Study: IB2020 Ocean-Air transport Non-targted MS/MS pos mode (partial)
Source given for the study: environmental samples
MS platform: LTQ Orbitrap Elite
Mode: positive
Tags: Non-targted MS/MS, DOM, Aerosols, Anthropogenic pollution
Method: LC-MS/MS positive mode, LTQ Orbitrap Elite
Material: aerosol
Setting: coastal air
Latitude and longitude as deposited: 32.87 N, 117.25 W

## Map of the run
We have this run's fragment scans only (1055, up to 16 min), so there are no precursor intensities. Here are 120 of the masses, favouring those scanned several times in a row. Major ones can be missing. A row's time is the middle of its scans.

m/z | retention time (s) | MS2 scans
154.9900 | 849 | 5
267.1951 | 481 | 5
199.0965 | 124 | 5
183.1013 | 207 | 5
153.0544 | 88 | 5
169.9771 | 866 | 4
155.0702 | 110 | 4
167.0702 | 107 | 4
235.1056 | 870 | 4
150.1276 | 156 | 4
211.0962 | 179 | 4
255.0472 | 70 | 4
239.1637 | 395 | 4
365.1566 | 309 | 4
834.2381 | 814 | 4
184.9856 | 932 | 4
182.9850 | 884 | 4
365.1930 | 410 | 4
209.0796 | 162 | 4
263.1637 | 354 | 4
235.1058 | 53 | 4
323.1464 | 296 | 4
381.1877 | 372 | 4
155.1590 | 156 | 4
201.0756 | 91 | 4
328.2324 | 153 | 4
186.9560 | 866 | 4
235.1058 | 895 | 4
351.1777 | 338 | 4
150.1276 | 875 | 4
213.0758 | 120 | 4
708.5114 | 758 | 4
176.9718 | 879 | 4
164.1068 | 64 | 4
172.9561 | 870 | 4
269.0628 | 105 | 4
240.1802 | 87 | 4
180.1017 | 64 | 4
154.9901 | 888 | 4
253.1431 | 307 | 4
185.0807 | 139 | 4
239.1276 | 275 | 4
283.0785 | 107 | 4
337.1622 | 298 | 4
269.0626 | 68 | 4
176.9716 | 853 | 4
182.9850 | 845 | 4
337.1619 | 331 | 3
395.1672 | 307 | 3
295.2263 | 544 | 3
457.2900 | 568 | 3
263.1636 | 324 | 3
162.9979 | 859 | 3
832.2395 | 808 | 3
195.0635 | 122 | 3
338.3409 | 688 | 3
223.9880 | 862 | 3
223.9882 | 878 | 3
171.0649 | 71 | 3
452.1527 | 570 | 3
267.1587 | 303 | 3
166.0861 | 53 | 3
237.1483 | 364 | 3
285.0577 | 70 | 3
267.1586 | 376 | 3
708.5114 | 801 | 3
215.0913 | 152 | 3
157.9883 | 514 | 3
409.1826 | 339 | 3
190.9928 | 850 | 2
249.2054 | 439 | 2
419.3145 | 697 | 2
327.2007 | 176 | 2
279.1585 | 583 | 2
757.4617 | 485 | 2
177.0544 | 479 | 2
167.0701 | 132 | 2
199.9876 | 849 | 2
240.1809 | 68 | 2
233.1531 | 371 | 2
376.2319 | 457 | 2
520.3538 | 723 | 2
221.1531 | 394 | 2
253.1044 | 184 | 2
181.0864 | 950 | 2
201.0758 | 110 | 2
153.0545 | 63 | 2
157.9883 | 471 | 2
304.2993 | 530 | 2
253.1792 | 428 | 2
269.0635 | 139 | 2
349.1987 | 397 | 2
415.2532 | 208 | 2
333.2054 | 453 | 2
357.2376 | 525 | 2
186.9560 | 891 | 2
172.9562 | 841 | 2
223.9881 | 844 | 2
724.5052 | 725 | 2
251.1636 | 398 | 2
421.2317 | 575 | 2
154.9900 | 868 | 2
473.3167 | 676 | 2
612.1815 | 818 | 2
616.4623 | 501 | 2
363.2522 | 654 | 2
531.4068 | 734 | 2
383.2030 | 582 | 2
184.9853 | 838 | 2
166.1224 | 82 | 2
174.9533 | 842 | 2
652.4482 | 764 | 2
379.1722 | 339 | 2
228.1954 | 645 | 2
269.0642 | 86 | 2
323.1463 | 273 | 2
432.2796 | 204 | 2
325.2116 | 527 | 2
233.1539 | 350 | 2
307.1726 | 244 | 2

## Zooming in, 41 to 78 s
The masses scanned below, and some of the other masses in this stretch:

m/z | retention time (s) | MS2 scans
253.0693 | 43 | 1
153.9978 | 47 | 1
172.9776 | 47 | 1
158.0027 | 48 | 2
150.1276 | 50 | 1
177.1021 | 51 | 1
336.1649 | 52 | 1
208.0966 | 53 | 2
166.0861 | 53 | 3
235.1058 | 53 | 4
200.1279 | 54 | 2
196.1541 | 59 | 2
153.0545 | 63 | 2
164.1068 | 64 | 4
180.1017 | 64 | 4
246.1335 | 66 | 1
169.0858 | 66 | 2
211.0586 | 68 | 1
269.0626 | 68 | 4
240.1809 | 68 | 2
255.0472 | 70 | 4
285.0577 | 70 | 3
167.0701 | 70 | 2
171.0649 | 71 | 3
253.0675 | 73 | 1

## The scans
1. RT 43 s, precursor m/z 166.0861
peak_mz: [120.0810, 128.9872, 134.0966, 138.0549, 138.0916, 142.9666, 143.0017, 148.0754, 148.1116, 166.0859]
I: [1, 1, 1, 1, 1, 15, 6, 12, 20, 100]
Ion C9H12NO2+, likely [M+H]+ of C9H11NO2; structure open.

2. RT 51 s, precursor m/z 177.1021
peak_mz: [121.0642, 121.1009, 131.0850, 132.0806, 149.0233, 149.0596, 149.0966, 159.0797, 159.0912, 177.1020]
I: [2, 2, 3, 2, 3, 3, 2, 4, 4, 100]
Best ion formula, uncertain: C10H13N2O+.

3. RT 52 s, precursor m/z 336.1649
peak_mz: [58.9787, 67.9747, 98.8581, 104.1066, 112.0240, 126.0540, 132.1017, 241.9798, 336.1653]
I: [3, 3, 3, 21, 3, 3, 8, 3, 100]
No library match. Ranked ion formulas (unconfirmed): C14H26NO8+ 0.62. Low-mass fragments fit 132.1017 C6H14NO2+, 104.1066 C5H14NO+.

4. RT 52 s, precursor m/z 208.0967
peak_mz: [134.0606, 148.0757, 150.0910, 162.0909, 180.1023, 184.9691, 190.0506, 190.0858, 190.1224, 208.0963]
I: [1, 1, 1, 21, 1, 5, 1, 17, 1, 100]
Ion formula C11H14NO3+; adduct and structure open. Confidence 1.00.
Assigned peaks: 134.0606 C8H8NO+ loss of C3H6O2 | 148.0757 C9H10NO+ loss of C2H4O2 | 162.0909 C10H12NO+ loss of CH2O2 | 180.1023 C10H14NO2+ loss of CO | 190.0858 C11H12NO2+ loss of H2O | 208.0963 precursor

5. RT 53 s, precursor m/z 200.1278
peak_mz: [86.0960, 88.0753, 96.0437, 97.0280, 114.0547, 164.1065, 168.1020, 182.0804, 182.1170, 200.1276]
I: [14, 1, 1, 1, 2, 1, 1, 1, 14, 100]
Ion formula C10H18NO3+; adduct and structure open. Confidence 0.99.
Assigned peaks: 86.0960 C5H12N+ | 88.0753 C4H10NO+ | 96.0437 C5H6NO+ | 97.0280 C5H5O2+ | 114.0547 C5H8NO2+ loss of C5H10O | 164.1065 C10H14NO+ loss of 2 H2O | 168.1020 C9H14NO2+ loss of CH4O | 182.1170 C10H16NO2+ loss of H2O | 200.1276 precursor

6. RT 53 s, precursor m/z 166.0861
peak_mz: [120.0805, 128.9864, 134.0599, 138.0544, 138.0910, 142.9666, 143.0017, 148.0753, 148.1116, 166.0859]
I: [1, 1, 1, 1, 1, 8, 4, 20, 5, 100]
Ion C9H12NO2+, likely [M+H]+ of C9H11NO2; structure open. Confidence 0.87.
Assigned peaks: 120.0805 C8H10N+ loss of CH2O2 | 134.0599 C8H8NO+ loss of CH4O | 138.0910 C8H12NO+ loss of CO | 148.0753 C9H10NO+ loss of H2O | 166.0859 precursor

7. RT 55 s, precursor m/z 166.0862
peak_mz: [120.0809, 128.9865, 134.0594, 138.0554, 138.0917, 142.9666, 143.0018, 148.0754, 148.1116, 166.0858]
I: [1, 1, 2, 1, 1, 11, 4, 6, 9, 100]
Ion C9H12NO2+, likely [M+H]+ of C9H11NO2; structure open.

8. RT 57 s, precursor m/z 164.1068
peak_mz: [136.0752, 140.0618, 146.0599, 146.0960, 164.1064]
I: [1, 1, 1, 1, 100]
Ion formula C10H14NO+; adduct and structure open. Confidence 0.99.
Assigned peaks: 136.0752 C8H10NO+ loss of C2H4 | 146.0960 C10H12N+ loss of H2O | 164.1064 precursor

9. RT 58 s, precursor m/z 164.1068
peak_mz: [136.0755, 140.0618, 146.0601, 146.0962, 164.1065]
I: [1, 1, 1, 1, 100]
Ion C10H14NO+, likely [M+H]+ of C10H13NO; structure open. Confidence 0.70.
Ranked candidates for C10H13NO [M+H]+: 0.17 Methcathinone, CNC(C)C(=O)c1ccccc1 | 0.83 other
Assigned peaks: 136.0755 C8H10NO+ loss of C2H4 | 146.0962 C10H12N+ loss of H2O | 164.1065 precursor

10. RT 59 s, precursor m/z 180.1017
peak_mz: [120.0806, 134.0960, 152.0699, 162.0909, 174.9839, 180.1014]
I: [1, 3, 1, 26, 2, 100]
[M+H]+ of C10H13NO2; best candidate, uncertain: fusaric acid, CCCCc1ccc(C(=O)O)nc1. Confidence 0.66. Class: Pyridines and derivatives.
Ranked candidates for C10H13NO2 [M+H]+: 0.66 fusaric acid, CCCCc1ccc(C(=O)O)nc1 | 0.34 other
Assigned peaks: 134.0960 C9H12N+ loss of CH2O2 | 162.0909 C10H12NO+ loss of H2O | 180.1014 precursor

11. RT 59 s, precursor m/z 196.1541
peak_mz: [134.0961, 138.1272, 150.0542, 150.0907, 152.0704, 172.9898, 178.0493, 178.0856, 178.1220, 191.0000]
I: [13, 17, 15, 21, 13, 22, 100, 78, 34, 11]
Best ion formula, uncertain: C8H22NO4+. Another ion of the same compound would help confirm this.

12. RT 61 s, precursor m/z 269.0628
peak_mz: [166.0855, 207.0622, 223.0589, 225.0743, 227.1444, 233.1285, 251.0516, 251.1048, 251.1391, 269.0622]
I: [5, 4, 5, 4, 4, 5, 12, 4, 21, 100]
Best ion formula, uncertain: C10H14NaO7+.

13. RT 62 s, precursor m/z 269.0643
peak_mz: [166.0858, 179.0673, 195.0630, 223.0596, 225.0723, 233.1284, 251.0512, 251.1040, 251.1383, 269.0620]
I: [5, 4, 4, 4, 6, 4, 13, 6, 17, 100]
Best ion formula, uncertain: C10H14NaO7+.

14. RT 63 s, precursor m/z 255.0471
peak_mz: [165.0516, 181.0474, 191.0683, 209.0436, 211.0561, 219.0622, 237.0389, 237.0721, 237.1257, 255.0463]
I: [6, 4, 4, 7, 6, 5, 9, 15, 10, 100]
Best ion formula, uncertain: C9H12NaO7+.

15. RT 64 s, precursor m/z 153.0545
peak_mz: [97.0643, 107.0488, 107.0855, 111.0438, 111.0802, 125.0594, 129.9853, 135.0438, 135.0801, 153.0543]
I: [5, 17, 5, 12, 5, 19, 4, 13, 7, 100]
Ion formula C8H9O3+; adduct and structure open. Confidence 1.00.
Assigned peaks: 97.0643 C6H9O+ loss of C2O2 | 107.0488 C7H7O+ loss of CH2O2 | 111.0438 C6H7O2+ loss of C2H2O | 125.0594 C7H9O2+ loss of CO | 135.0438 C8H7O2+ loss of H2O | 153.0543 precursor

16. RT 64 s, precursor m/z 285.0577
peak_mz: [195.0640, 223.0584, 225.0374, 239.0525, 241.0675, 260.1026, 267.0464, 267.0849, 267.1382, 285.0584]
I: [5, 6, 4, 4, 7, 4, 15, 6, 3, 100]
Best ion formula, uncertain: C10H14NaO8+.

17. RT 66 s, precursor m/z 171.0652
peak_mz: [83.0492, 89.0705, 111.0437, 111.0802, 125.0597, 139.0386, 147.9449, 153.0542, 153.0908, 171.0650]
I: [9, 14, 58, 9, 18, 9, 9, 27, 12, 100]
Ion C8H11O4+, likely [M+H]+ of C8H10O4; structure open. Confidence 0.84.
Assigned peaks: 83.0492 C5H7O+ loss of C3H4O3 | 111.0437 C6H7O2+ loss of C2H4O2 | 125.0597 C7H9O2+ loss of CH2O2 | 139.0386 C7H7O3+ loss of CH4O | 153.0542 C8H9O3+ loss of H2O | 171.0650 precursor

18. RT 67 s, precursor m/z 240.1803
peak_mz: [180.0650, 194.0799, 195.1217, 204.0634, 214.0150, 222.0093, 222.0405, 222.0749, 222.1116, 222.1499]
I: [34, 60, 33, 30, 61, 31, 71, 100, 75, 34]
Ion formula C10H26NO5+; adduct and structure open. This scan alone may not settle the call.

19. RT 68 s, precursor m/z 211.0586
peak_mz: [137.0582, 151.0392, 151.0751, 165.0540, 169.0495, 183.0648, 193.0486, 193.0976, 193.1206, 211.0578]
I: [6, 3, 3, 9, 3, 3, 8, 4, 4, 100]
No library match. Formula: undetermined. Neutral losses: H2O to 193.0486, CH2O2 to 165.0540, C2H2O3 to 137.0582. Low-mass fragments fit 151.0751 C9H11O2+.

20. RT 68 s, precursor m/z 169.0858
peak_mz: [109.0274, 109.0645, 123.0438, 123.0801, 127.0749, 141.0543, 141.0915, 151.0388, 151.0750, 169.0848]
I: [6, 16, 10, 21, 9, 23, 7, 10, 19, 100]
C9H13O3+ fits the precursor's mass; [M+H]+ of C9H12O3. Structure not assigned.
Assigned peaks: 109.0274 C6H5O2+ loss of C3H8O | 109.0645 C7H9O+ loss of C2H4O2 | 123.0438 C7H7O2+ loss of C2H6O | 123.0801 C8H11O+ loss of CH2O2 | 127.0749 C7H11O2+ loss of C2H2O | 141.0543 C7H9O3+ loss of C2H4 | 141.0915 C8H13O2+ loss of CO | 151.0750 C9H11O2+ loss of H2O | 169.0848 precursor

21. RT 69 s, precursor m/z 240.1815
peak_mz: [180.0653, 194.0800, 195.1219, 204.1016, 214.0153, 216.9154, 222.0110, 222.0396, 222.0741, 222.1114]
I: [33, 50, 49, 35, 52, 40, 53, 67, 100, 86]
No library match. Formula: undetermined.

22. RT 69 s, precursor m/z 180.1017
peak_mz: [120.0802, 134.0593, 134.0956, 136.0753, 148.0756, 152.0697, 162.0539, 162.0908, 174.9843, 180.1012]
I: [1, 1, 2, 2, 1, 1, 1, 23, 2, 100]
Ion C10H14NO2+, likely [M+H]+ of C10H13NO2; structure open. Confidence 0.84.
Ranked candidates for C10H13NO2 [M+H]+: 0.07 fusaric acid, CCCCc1ccc(C(=O)O)nc1 | 0.06 CC(O)=C1CC(=O)C2=C1CCCN2 | 0.87 other
Assigned peaks: 134.0593 C8H8NO+ loss of C2H6O | 134.0956 C9H12N+ loss of CH2O2 | 136.0753 C8H10NO+ loss of C2H4O | 148.0756 C9H10NO+ loss of CH4O | 152.0697 C8H10NO2+ loss of C2H4 | 162.0908 C10H12NO+ loss of H2O | 180.1012 precursor

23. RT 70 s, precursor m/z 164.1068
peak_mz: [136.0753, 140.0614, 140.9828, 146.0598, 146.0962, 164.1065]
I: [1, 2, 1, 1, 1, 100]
Ion C10H14NO+, likely [M+H]+ of C10H13NO; structure open.

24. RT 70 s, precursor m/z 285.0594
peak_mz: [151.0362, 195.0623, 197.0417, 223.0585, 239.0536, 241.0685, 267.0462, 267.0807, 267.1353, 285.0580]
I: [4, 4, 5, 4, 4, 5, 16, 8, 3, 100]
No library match. Formula: undetermined. Neutral losses: CO2 to 241.0685, CH2O2 to 239.0536.

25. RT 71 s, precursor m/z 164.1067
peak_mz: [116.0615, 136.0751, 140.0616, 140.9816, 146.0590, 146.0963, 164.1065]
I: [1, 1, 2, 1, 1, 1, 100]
Ion C10H14NO+, likely [M+H]+ of C10H13NO; structure open.

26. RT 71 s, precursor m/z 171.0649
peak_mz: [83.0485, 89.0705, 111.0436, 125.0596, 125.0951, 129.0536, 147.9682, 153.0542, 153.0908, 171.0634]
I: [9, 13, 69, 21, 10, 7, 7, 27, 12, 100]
Ion C8H11O4+, likely [M+H]+ of C8H10O4; structure open. Confidence 0.84.
Assigned peaks: 83.0485 C5H7O+ loss of C3H4O3 | 111.0436 C6H7O2+ loss of C2H4O2 | 125.0596 C7H9O2+ loss of CH2O2 | 129.0536 C6H9O3+ loss of C2H2O | 153.0542 C8H9O3+ loss of H2O | 171.0634 precursor

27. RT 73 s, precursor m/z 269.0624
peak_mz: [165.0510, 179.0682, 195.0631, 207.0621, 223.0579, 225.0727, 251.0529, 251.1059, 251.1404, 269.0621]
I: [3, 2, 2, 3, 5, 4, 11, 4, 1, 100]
Ion C10H14NaO7+, likely [M+Na]+ of C10H14O7; structure open. Confidence 0.95.
Assigned peaks: 165.0510 C7H10NaO3+ | 179.0682 C8H12NaO3+ loss of C2H2O4 | 195.0631 C8H12NaO4+ loss of C2H2O3 | 207.0621 C9H12NaO4+ loss of CH2O3 | 223.0579 C9H12NaO5+ loss of CH2O2 | 225.0727 C9H14NaO5+ loss of CO2 | 269.0621 precursor

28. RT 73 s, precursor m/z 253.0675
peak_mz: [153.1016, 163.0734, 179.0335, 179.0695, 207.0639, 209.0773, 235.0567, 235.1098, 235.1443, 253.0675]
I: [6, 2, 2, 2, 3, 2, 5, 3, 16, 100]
Best ion formula, uncertain: C10H14NaO6+. Another ion of the same compound would help confirm this.

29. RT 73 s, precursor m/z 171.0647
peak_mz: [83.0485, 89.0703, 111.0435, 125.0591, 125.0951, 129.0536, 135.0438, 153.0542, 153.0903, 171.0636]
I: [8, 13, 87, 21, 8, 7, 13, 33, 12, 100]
Ion C8H11O4+, likely [M+H]+ of C8H10O4; structure open. Confidence 0.85.
Assigned peaks: 83.0485 C5H7O+ loss of C3H4O3 | 111.0435 C6H7O2+ loss of C2H4O2 | 125.0591 C7H9O2+ loss of CH2O2 | 129.0536 C6H9O3+ loss of C2H2O | 135.0438 C8H7O2+ loss of 2 H2O | 153.0542 C8H9O3+ loss of H2O | 171.0636 precursor

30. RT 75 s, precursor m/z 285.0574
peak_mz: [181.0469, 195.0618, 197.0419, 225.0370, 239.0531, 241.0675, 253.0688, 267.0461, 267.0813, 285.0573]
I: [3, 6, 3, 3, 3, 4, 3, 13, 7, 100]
Best ion formula, uncertain: C10H14NaO8+.

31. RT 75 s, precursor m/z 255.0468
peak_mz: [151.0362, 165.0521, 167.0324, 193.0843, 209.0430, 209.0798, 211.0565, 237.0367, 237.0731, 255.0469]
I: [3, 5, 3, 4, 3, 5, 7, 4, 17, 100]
Best ion formula, uncertain: C9H12NaO7+.

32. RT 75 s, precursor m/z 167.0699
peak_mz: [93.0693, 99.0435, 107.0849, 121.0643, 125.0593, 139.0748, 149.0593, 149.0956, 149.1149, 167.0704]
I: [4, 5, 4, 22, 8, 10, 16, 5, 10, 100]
Ion formula C9H11O3+; adduct and structure open. Confidence 1.00.
Assigned peaks: 93.0693 C7H9+ loss of C2H2O3 | 99.0435 C5H7O2+ loss of C4H4O | 121.0643 C8H9O+ loss of CH2O2 | 125.0593 C7H9O2+ loss of C2H2O | 139.0748 C8H11O2+ loss of CO | 149.0593 C9H9O2+ loss of H2O | 167.0704 precursor

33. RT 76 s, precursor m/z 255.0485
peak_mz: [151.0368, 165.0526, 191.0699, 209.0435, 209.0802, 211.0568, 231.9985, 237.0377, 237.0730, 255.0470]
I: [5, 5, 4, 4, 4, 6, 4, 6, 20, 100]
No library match. Formula: undetermined. Neutral losses: H2O to 237.0377, CH2O2 to 209.0435.

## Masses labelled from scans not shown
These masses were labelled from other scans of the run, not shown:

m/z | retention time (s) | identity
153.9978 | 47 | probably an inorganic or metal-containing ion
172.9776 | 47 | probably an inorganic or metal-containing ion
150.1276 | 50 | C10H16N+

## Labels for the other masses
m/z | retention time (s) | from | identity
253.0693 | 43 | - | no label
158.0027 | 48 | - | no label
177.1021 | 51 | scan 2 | tentatively C10H13N2O+
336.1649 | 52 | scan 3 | no label
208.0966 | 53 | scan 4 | C11H14NO3+
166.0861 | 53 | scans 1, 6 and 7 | probably C9H11NO2 [M+H]+
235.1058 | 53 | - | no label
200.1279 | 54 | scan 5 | C10H18NO3+
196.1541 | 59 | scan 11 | tentatively C8H22NO4+
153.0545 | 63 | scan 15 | C8H9O3+
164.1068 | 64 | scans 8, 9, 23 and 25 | probably C10H13NO [M+H]+
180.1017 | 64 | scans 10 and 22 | tentatively fusaric acid, C10H13NO2 [M+H]+
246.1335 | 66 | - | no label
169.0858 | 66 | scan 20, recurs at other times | probably C9H12O3 [M+H]+ (perhaps background, or a peak's tail)
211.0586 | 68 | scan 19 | no label
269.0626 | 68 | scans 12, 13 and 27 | probably C10H14O7 [M+Na]+
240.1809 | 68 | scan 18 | probably C10H26NO5+
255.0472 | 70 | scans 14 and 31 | tentatively C9H12NaO7+
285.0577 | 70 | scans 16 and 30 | tentatively C10H14NaO8+
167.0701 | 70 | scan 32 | C9H11O3+
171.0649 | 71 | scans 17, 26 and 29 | probably C8H10O4 [M+H]+
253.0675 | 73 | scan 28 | tentatively C10H14NaO6+